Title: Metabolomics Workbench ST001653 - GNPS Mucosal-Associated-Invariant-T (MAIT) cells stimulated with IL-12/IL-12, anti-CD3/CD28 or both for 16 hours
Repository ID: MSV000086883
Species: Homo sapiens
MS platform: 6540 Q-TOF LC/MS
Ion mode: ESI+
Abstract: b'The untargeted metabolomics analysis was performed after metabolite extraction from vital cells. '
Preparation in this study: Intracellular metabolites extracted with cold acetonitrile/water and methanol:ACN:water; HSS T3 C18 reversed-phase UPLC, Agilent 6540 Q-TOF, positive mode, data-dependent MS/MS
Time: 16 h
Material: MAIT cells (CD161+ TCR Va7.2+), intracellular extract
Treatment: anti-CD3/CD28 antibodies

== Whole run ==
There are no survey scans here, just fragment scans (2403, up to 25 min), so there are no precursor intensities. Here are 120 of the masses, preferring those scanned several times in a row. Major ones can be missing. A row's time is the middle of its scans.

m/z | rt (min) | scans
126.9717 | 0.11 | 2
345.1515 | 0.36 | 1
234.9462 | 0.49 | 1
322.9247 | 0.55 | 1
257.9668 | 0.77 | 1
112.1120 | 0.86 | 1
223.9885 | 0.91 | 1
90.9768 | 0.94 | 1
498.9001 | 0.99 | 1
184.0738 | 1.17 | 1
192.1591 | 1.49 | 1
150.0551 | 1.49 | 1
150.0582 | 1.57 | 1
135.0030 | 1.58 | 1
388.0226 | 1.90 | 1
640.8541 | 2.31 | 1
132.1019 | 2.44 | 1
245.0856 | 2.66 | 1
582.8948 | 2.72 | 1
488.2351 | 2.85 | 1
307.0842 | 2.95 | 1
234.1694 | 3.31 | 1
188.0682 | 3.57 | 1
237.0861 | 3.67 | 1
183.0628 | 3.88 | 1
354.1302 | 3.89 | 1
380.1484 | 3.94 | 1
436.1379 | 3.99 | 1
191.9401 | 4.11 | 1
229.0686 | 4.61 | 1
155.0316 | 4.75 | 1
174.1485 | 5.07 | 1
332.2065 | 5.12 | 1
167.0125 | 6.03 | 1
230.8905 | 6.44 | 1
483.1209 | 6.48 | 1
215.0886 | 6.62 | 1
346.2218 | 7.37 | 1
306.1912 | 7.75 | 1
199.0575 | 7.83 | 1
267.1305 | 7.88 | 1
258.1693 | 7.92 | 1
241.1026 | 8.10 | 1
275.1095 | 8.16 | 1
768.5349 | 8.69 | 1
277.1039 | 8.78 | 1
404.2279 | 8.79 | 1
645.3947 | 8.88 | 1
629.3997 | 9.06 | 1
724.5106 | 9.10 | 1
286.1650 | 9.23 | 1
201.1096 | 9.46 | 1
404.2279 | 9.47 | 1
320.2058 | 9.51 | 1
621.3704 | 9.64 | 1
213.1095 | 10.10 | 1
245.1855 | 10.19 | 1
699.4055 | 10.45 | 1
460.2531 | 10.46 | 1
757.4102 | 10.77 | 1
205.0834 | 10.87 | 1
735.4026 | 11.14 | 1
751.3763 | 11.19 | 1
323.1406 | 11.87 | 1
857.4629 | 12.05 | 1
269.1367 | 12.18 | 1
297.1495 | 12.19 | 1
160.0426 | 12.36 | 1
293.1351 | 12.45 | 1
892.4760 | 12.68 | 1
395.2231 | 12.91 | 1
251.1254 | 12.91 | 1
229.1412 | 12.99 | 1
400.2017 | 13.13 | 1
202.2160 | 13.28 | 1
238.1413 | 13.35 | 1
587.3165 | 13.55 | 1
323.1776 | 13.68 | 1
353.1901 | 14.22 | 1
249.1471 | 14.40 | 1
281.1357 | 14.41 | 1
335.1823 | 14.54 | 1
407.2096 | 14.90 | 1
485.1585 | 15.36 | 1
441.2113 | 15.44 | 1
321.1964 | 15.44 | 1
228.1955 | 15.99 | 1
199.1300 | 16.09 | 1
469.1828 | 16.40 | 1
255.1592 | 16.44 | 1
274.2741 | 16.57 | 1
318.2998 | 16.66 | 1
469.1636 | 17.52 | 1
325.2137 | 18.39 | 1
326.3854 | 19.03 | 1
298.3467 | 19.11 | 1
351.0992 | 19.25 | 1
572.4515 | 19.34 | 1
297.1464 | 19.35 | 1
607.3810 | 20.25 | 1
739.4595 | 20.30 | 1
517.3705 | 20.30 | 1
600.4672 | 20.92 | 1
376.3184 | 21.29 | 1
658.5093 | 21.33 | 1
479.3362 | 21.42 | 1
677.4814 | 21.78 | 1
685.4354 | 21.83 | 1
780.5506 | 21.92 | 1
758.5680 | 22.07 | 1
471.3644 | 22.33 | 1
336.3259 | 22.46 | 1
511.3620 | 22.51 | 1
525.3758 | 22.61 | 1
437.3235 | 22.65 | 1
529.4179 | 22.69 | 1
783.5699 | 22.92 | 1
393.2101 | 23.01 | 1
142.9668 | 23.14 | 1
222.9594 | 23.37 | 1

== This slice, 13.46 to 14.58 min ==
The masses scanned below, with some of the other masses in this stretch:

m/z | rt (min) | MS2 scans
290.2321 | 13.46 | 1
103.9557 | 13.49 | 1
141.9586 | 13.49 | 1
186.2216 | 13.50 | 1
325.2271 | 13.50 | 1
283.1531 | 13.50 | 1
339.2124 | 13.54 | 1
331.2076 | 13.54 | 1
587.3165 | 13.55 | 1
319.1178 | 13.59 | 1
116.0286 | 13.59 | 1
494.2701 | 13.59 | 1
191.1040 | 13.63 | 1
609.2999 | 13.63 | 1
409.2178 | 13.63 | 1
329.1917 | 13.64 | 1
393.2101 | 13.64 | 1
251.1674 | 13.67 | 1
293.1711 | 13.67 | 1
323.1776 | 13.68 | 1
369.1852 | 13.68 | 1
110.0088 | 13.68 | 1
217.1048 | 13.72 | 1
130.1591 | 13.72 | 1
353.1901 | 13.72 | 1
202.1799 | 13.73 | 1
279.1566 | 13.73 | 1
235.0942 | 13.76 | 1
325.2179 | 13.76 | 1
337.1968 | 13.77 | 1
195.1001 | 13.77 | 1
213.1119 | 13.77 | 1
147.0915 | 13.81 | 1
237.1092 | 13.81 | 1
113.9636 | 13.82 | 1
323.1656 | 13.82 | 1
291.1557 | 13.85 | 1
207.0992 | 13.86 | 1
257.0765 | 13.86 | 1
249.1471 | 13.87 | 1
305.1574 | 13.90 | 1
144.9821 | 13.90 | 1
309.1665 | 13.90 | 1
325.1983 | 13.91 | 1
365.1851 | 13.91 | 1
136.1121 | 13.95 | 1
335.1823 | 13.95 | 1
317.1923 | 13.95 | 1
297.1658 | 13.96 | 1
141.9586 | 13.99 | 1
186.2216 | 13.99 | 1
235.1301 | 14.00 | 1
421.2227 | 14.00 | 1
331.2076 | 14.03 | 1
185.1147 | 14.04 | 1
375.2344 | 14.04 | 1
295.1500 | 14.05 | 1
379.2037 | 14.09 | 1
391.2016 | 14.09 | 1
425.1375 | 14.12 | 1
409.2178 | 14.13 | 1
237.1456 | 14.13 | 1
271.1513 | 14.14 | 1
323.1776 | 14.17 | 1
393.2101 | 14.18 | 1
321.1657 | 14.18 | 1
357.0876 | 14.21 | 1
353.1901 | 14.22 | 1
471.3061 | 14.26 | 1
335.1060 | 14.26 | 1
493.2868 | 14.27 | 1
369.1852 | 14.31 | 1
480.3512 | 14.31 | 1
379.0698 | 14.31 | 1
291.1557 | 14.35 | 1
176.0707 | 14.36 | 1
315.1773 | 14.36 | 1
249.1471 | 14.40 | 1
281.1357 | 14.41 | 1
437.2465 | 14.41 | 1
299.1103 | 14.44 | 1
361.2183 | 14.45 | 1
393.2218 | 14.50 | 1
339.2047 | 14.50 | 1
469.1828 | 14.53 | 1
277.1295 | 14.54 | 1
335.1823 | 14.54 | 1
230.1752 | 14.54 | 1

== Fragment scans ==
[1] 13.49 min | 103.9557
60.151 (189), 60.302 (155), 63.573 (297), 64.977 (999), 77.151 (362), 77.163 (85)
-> Reads as inorganic or metal-containing ion. This scan alone may not settle the call.

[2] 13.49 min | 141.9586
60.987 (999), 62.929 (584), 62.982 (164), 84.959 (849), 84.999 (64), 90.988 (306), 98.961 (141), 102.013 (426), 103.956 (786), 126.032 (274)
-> Reads as inorganic or metal-containing ion.

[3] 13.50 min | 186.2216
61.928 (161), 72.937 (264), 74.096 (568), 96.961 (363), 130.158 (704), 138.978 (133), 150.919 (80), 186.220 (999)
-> Mass differences fit C4H8 to 130.158. Small ions: 74.096 C4H12N+. No confident formula. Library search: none.

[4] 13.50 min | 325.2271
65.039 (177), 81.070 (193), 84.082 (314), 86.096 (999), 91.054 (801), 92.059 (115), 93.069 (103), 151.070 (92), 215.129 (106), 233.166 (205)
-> Small ions: 93.069 C7H9+, 91.054 C7H7+, 86.096 C5H12N+, 81.070 C6H9+, 65.039 C5H5+. Often a marker: 91.054 (benzyl or tropylium), 86.096 (leucine or isoleucine immonium); isomers are possible. No confident formula. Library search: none.

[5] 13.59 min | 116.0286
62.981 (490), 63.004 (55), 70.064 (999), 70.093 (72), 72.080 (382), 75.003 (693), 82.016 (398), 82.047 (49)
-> No confident formula. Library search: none.

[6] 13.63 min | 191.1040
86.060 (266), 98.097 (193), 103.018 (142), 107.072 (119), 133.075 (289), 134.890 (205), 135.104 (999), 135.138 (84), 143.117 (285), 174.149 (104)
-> Ion formula probably C10H16NaO2+. This scan alone may not settle the call. Much of the strong signal is not assigned to this ion.

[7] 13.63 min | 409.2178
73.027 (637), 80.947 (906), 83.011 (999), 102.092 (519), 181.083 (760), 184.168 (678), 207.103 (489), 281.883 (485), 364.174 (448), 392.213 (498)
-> Small ions: 102.092 C5H12NO+. No confident formula. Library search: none.

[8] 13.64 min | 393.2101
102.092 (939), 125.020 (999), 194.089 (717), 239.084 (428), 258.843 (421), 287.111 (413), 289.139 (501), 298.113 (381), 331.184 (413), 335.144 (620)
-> Small ions: 102.092 C5H12NO+. No confident formula. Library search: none.

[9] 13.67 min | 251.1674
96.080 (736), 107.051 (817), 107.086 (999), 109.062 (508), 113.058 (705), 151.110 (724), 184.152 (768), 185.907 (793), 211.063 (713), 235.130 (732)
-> No confident formula. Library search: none.

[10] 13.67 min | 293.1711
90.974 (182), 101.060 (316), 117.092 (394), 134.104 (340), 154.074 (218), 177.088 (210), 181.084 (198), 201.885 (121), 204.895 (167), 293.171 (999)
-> Small ions: 117.092 C6H13O2+, 101.060 C5H9O2+. No confident formula. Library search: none.

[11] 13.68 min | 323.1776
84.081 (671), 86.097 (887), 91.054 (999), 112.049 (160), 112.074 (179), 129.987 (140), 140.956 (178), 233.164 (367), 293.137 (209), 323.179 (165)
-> Small ions: 91.054 C7H7+, 86.097 C5H12N+, 84.081 C5H10N+. Often a marker: 91.054 (benzyl or tropylium), 86.097 (leucine or isoleucine immonium), 84.081 (lysine or pipecolate immonium); isomers are possible. No confident formula. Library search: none.

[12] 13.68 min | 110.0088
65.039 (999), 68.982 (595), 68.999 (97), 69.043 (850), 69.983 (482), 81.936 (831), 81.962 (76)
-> Reads as inorganic or metal-containing ion. This scan alone may not settle the call.

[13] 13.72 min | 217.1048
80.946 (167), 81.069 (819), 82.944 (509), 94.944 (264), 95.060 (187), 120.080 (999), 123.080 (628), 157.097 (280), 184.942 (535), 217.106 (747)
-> Small ions: 120.080 C8H10N+, 95.060 C5H7N2+. Often a marker: 120.080 (phenylalanine immonium); isomers are possible. No confident formula. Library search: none.

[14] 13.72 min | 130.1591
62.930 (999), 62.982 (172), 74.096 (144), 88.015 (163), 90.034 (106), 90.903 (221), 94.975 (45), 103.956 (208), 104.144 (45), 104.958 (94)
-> Ion formula probably C8H20N+. Much of the strong signal is not assigned to this ion.

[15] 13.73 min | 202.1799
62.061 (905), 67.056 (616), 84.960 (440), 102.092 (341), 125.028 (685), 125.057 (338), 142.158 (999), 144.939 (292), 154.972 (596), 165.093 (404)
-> Ion formula probably C11H24NO2+.

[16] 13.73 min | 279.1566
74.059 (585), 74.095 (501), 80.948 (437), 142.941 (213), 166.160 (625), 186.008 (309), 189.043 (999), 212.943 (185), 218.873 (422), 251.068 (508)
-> No confident formula. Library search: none.

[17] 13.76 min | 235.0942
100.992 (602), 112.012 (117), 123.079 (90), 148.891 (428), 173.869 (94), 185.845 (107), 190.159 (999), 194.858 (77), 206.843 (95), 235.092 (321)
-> The ion is C11H16NaO4+. Another ion of the same compound would help confirm this. Much of the strong signal is not assigned to this ion.

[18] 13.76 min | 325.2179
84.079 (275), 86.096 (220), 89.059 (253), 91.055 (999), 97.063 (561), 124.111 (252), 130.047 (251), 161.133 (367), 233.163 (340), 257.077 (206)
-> Small ions: 161.133 C12H17+, 124.111 C8H14N+, 91.055 C7H7+, 89.059 C4H9O2+, 86.096 C5H12N+. Often a marker: 91.055 (benzyl or tropylium), 89.059 (polyethylene glycol unit), 86.096 (leucine or isoleucine immonium); isomers are possible. No confident formula. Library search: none.

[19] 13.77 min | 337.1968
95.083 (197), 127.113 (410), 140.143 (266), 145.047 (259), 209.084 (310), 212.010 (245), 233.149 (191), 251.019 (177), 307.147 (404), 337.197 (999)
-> Small ions: 140.143 C9H18N+. No confident formula. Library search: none.

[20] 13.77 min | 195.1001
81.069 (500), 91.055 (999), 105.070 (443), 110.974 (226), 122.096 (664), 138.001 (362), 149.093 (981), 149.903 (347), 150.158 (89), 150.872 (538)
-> Ion formula probably C11H15O3+. This scan alone may not settle the call.

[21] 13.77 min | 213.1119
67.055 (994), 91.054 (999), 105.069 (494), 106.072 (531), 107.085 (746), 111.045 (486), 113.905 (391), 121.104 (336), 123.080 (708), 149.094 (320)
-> The ion is C11H17O4+.
Annotated peaks:
123.080: C8H11O+
111.045: C6H7O2+
107.085: C8H11+
105.069: C8H9+
91.054: C7H7+
67.055: C5H7+

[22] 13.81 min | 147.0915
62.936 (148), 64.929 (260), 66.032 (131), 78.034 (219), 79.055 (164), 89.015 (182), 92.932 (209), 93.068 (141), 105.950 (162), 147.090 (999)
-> Ion C9H11N2+, likely [M+H]+ of C9H10N2; structure open.

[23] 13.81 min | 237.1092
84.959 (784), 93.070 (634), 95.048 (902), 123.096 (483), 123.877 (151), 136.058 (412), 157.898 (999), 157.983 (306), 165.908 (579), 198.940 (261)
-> Ion formula probably C11H18NaO4+. This scan alone may not settle the call. Much of the strong signal is not assigned to this ion.

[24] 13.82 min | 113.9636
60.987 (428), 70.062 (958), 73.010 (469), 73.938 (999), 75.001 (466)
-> Reads as inorganic or metal-containing ion. This scan alone may not settle the call.

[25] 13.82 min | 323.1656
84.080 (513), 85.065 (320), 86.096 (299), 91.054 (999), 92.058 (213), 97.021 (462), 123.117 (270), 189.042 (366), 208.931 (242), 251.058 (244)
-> Small ions: 123.117 C9H15+, 91.054 C7H7+, 86.096 C5H12N+, 84.080 C5H10N+. Often a marker: 91.054 (benzyl or tropylium), 86.096 (leucine or isoleucine immonium), 84.080 (lysine or pipecolate immonium); isomers are possible. No confident formula. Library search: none.

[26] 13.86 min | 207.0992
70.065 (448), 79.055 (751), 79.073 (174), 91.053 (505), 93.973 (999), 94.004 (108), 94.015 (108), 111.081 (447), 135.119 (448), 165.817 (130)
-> Small ions: 111.081 C7H11O+, 79.055 C6H7+, 70.065 C4H8N+. Often a marker: 70.065 (proline immonium); isomers are possible. No confident formula. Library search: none.

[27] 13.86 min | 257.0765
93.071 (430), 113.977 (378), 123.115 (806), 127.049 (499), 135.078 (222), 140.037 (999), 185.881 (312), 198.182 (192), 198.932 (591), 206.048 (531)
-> No confident formula. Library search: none.

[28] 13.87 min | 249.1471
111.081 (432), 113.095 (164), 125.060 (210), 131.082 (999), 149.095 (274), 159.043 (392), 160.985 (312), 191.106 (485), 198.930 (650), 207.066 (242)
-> Small ions: 125.060 C7H9O2+, 111.081 C7H11O+. No confident formula. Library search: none.

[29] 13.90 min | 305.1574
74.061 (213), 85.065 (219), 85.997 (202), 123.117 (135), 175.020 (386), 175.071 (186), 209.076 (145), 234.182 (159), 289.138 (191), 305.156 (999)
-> Small ions: 123.117 C9H15+, 85.065 C5H9O+, 74.061 C3H8NO+. No confident formula. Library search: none.

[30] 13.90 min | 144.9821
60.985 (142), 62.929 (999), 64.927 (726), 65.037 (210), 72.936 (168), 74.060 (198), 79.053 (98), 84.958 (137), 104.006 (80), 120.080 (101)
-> Reads as inorganic or metal-containing ion.

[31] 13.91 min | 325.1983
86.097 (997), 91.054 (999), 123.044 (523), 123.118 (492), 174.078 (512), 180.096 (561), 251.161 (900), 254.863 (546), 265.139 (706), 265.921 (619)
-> Small ions: 91.054 C7H7+, 86.097 C5H12N+. Often a marker: 91.054 (benzyl or tropylium), 86.097 (leucine or isoleucine immonium); isomers are possible. No confident formula. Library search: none.

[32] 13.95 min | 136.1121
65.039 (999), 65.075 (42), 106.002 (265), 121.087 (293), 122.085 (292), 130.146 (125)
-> The ion is C9H14N+.
Annotated peaks:
65.039: C5H5+

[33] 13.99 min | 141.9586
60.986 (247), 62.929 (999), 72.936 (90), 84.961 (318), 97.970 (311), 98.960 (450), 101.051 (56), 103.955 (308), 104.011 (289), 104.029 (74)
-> Reads as inorganic or metal-containing ion.

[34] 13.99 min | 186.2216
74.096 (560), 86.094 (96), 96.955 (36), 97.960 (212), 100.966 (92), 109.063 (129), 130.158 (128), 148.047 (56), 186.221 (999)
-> The ion is C12H28N+. Class: Organonitrogen compounds.
Annotated peaks:
186.221: C12H28N+ precursor
130.158: C8H20N+
74.096: C4H12N+

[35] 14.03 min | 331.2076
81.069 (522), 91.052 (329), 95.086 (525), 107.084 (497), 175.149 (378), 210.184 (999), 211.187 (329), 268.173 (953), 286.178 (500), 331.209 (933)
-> Small ions: 95.086 C7H11+. No confident formula. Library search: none.

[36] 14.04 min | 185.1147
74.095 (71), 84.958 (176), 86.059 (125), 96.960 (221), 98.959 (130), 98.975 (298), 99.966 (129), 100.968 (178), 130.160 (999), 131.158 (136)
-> No confident formula. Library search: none.

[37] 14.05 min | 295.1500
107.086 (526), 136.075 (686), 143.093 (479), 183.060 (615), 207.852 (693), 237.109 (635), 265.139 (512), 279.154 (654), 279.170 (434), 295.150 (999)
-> Mass differences fit CH2O to 265.139. Small ions: 107.086 C8H11+. No confident formula. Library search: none.

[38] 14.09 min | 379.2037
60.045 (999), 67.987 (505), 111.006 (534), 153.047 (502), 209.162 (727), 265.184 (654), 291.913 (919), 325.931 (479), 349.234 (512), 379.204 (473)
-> Small ions: 60.045 C2H6NO+. No confident formula. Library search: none.

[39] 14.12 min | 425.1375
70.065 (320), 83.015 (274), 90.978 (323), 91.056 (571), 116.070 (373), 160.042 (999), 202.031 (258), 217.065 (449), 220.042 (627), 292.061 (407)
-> Ion formula probably C19H25N2O7S+.
Annotated peaks:
292.061: C17H10NO4+
220.042: C11H10NO2S+
202.031: C11H8NOS+
160.042: C6H10NO2S+
116.070: C5H10NO2+
70.065: C4H8N+
Chance of each structure for C19H24N2O7S [M+H]+:
Furbucillin, CC(C)CC(OC(=O)c1ccco1)C(=O)NC1C(=O)N2C1SC(C)(C)C2C(=O)O (38%)
CC1(C)SC(C(NC(=O)Cc2ccccc2)C(=O)OCC(=O)CO)NC1C(=O)O (12%)
other (50%)

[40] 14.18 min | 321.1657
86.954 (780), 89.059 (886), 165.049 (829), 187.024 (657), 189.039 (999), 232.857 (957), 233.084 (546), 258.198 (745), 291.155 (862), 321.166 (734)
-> Mass differences fit CH2O to 291.155. No confident formula. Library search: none.

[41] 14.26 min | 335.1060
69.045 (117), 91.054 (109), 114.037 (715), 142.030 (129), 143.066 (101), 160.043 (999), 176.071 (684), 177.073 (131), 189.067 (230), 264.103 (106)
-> C16H18N2O4S, [M+H]+: Penicillin G or an isomer (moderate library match). CC1(C)SC2C(NC(=O)Cc3ccccc3)C(=O)N2C1C(=O)O. Compound class: Carboxylic acids and derivatives.
Annotated peaks:
176.071: C10H10NO2+
160.043: C6H10NO2S+
114.037: C5H8NS+
91.054: C7H7+
69.045: C3H5N2+

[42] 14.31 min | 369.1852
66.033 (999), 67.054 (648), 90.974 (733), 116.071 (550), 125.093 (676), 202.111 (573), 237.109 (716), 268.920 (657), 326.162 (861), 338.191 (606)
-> Small ions: 116.071 C5H10NO2+, 67.054 C5H7+. No confident formula. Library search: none.

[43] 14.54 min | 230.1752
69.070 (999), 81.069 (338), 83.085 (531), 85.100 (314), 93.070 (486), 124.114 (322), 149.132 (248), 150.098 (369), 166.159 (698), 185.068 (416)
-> The ion is C12H24NO3+.
Annotated peaks:
166.159: C11H20N+
149.132: C11H17+
93.070: C7H9+
83.085: C6H11+
81.069: C6H9+
69.070: C5H9+

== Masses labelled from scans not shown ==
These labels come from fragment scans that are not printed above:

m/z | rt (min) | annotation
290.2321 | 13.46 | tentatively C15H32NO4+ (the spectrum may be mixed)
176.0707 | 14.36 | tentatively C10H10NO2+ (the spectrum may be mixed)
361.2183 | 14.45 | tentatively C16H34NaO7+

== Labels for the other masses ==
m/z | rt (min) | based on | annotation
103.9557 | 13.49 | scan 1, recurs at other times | probably an inorganic or metal-containing ion (perhaps background, or a peak's tail)
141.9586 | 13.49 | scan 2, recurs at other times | probably an inorganic or metal-containing ion (perhaps background, or a peak's tail)
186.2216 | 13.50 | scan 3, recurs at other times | not assigned (perhaps background, or a peak's tail)
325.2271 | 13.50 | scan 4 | not assigned
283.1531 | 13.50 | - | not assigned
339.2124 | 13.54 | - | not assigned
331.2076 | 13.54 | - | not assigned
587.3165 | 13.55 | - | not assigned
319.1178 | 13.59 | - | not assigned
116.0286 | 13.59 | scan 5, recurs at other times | not assigned (perhaps background, or a peak's tail)
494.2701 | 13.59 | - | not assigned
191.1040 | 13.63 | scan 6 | tentatively C10H16NaO2+ (the spectrum may be mixed)
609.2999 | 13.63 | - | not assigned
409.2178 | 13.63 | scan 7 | not assigned
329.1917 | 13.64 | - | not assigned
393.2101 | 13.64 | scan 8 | not assigned
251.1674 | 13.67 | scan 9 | not assigned
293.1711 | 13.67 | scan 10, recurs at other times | not assigned (perhaps background, or a peak's tail)
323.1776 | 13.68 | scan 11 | not assigned
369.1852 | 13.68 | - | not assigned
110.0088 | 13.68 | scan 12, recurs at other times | probably an inorganic or metal-containing ion (perhaps background, or a peak's tail)
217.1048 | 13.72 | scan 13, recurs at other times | not assigned (perhaps background, or a peak's tail)
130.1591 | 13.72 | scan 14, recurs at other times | tentatively C8H20N+ (the spectrum may be mixed) (perhaps background, or a peak's tail)
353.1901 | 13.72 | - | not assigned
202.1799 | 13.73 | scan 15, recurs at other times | tentatively C11H24NO2+ (perhaps background, or a peak's tail)
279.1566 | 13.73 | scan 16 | not assigned
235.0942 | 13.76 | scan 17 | probably C11H16NaO4+ (the spectrum may be mixed)
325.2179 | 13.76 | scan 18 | not assigned
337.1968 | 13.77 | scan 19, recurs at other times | not assigned (perhaps background, or a peak's tail)
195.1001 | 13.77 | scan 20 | tentatively C11H15O3+
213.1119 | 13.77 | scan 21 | C11H17O4+
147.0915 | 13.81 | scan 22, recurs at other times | probably C9H10N2 [M+H]+ (perhaps background, or a peak's tail)
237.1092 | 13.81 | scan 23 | tentatively C11H18NaO4+ (the spectrum may be mixed)
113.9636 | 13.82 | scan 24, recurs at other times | probably an inorganic or metal-containing ion (perhaps background, or a peak's tail)
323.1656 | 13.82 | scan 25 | not assigned
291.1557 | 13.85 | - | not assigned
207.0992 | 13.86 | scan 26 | not assigned
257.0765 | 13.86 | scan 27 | not assigned
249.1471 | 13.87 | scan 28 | not assigned
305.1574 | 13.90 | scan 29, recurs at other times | not assigned (perhaps background, or a peak's tail)
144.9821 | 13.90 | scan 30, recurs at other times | probably an inorganic or metal-containing ion (perhaps background, or a peak's tail)
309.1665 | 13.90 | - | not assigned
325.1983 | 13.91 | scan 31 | not assigned
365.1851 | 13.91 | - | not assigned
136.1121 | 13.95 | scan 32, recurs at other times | C9H14N+ (perhaps background, or a peak's tail)
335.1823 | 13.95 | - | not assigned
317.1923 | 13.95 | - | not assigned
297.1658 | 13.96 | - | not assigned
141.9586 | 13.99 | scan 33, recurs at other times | probably an inorganic or metal-containing ion (perhaps background, or a peak's tail)
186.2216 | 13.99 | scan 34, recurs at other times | C12H28N+ (perhaps background, or a peak's tail)
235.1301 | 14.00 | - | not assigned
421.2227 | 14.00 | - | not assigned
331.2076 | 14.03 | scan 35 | not assigned
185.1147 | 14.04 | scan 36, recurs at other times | not assigned (perhaps background, or a peak's tail)
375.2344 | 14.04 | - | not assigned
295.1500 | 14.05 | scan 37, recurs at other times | not assigned (perhaps background, or a peak's tail)
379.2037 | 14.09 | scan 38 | not assigned
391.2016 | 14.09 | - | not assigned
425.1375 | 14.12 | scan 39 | tentatively C19H25N2O7S+
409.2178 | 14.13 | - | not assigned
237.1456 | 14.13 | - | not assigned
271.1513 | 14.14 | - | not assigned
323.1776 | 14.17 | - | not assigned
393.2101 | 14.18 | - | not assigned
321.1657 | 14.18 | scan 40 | not assigned
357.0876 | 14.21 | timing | probably [M+Na]+ of the molecule that gives 335.1060 (tentatively Penicillin G or an isomer)
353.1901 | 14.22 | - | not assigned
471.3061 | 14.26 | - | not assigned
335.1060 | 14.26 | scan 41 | tentatively Penicillin G or an isomer, C16H18N2O4S [M+H]+
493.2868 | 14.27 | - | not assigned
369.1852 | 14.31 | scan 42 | not assigned
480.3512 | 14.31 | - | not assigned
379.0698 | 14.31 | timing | probably [M+2Na-H]+ of the molecule that gives 335.1060 (tentatively Penicillin G or an isomer)
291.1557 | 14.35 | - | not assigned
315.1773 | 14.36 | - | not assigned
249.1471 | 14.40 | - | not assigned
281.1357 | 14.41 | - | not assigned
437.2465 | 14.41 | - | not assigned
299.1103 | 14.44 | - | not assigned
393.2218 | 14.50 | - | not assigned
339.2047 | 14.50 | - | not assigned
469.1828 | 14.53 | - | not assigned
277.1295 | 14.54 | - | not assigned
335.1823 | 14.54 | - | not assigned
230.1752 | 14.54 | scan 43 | C12H24NO3+

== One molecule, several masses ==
- At 14.26 min, 3 masses probably come from one molecule, tentatively Penicillin G or an isomer (C16H18N2O4S): 335.1060 [M+H]+, 357.0876 [M+Na]+ and 379.0698 [M+2Na-H]+.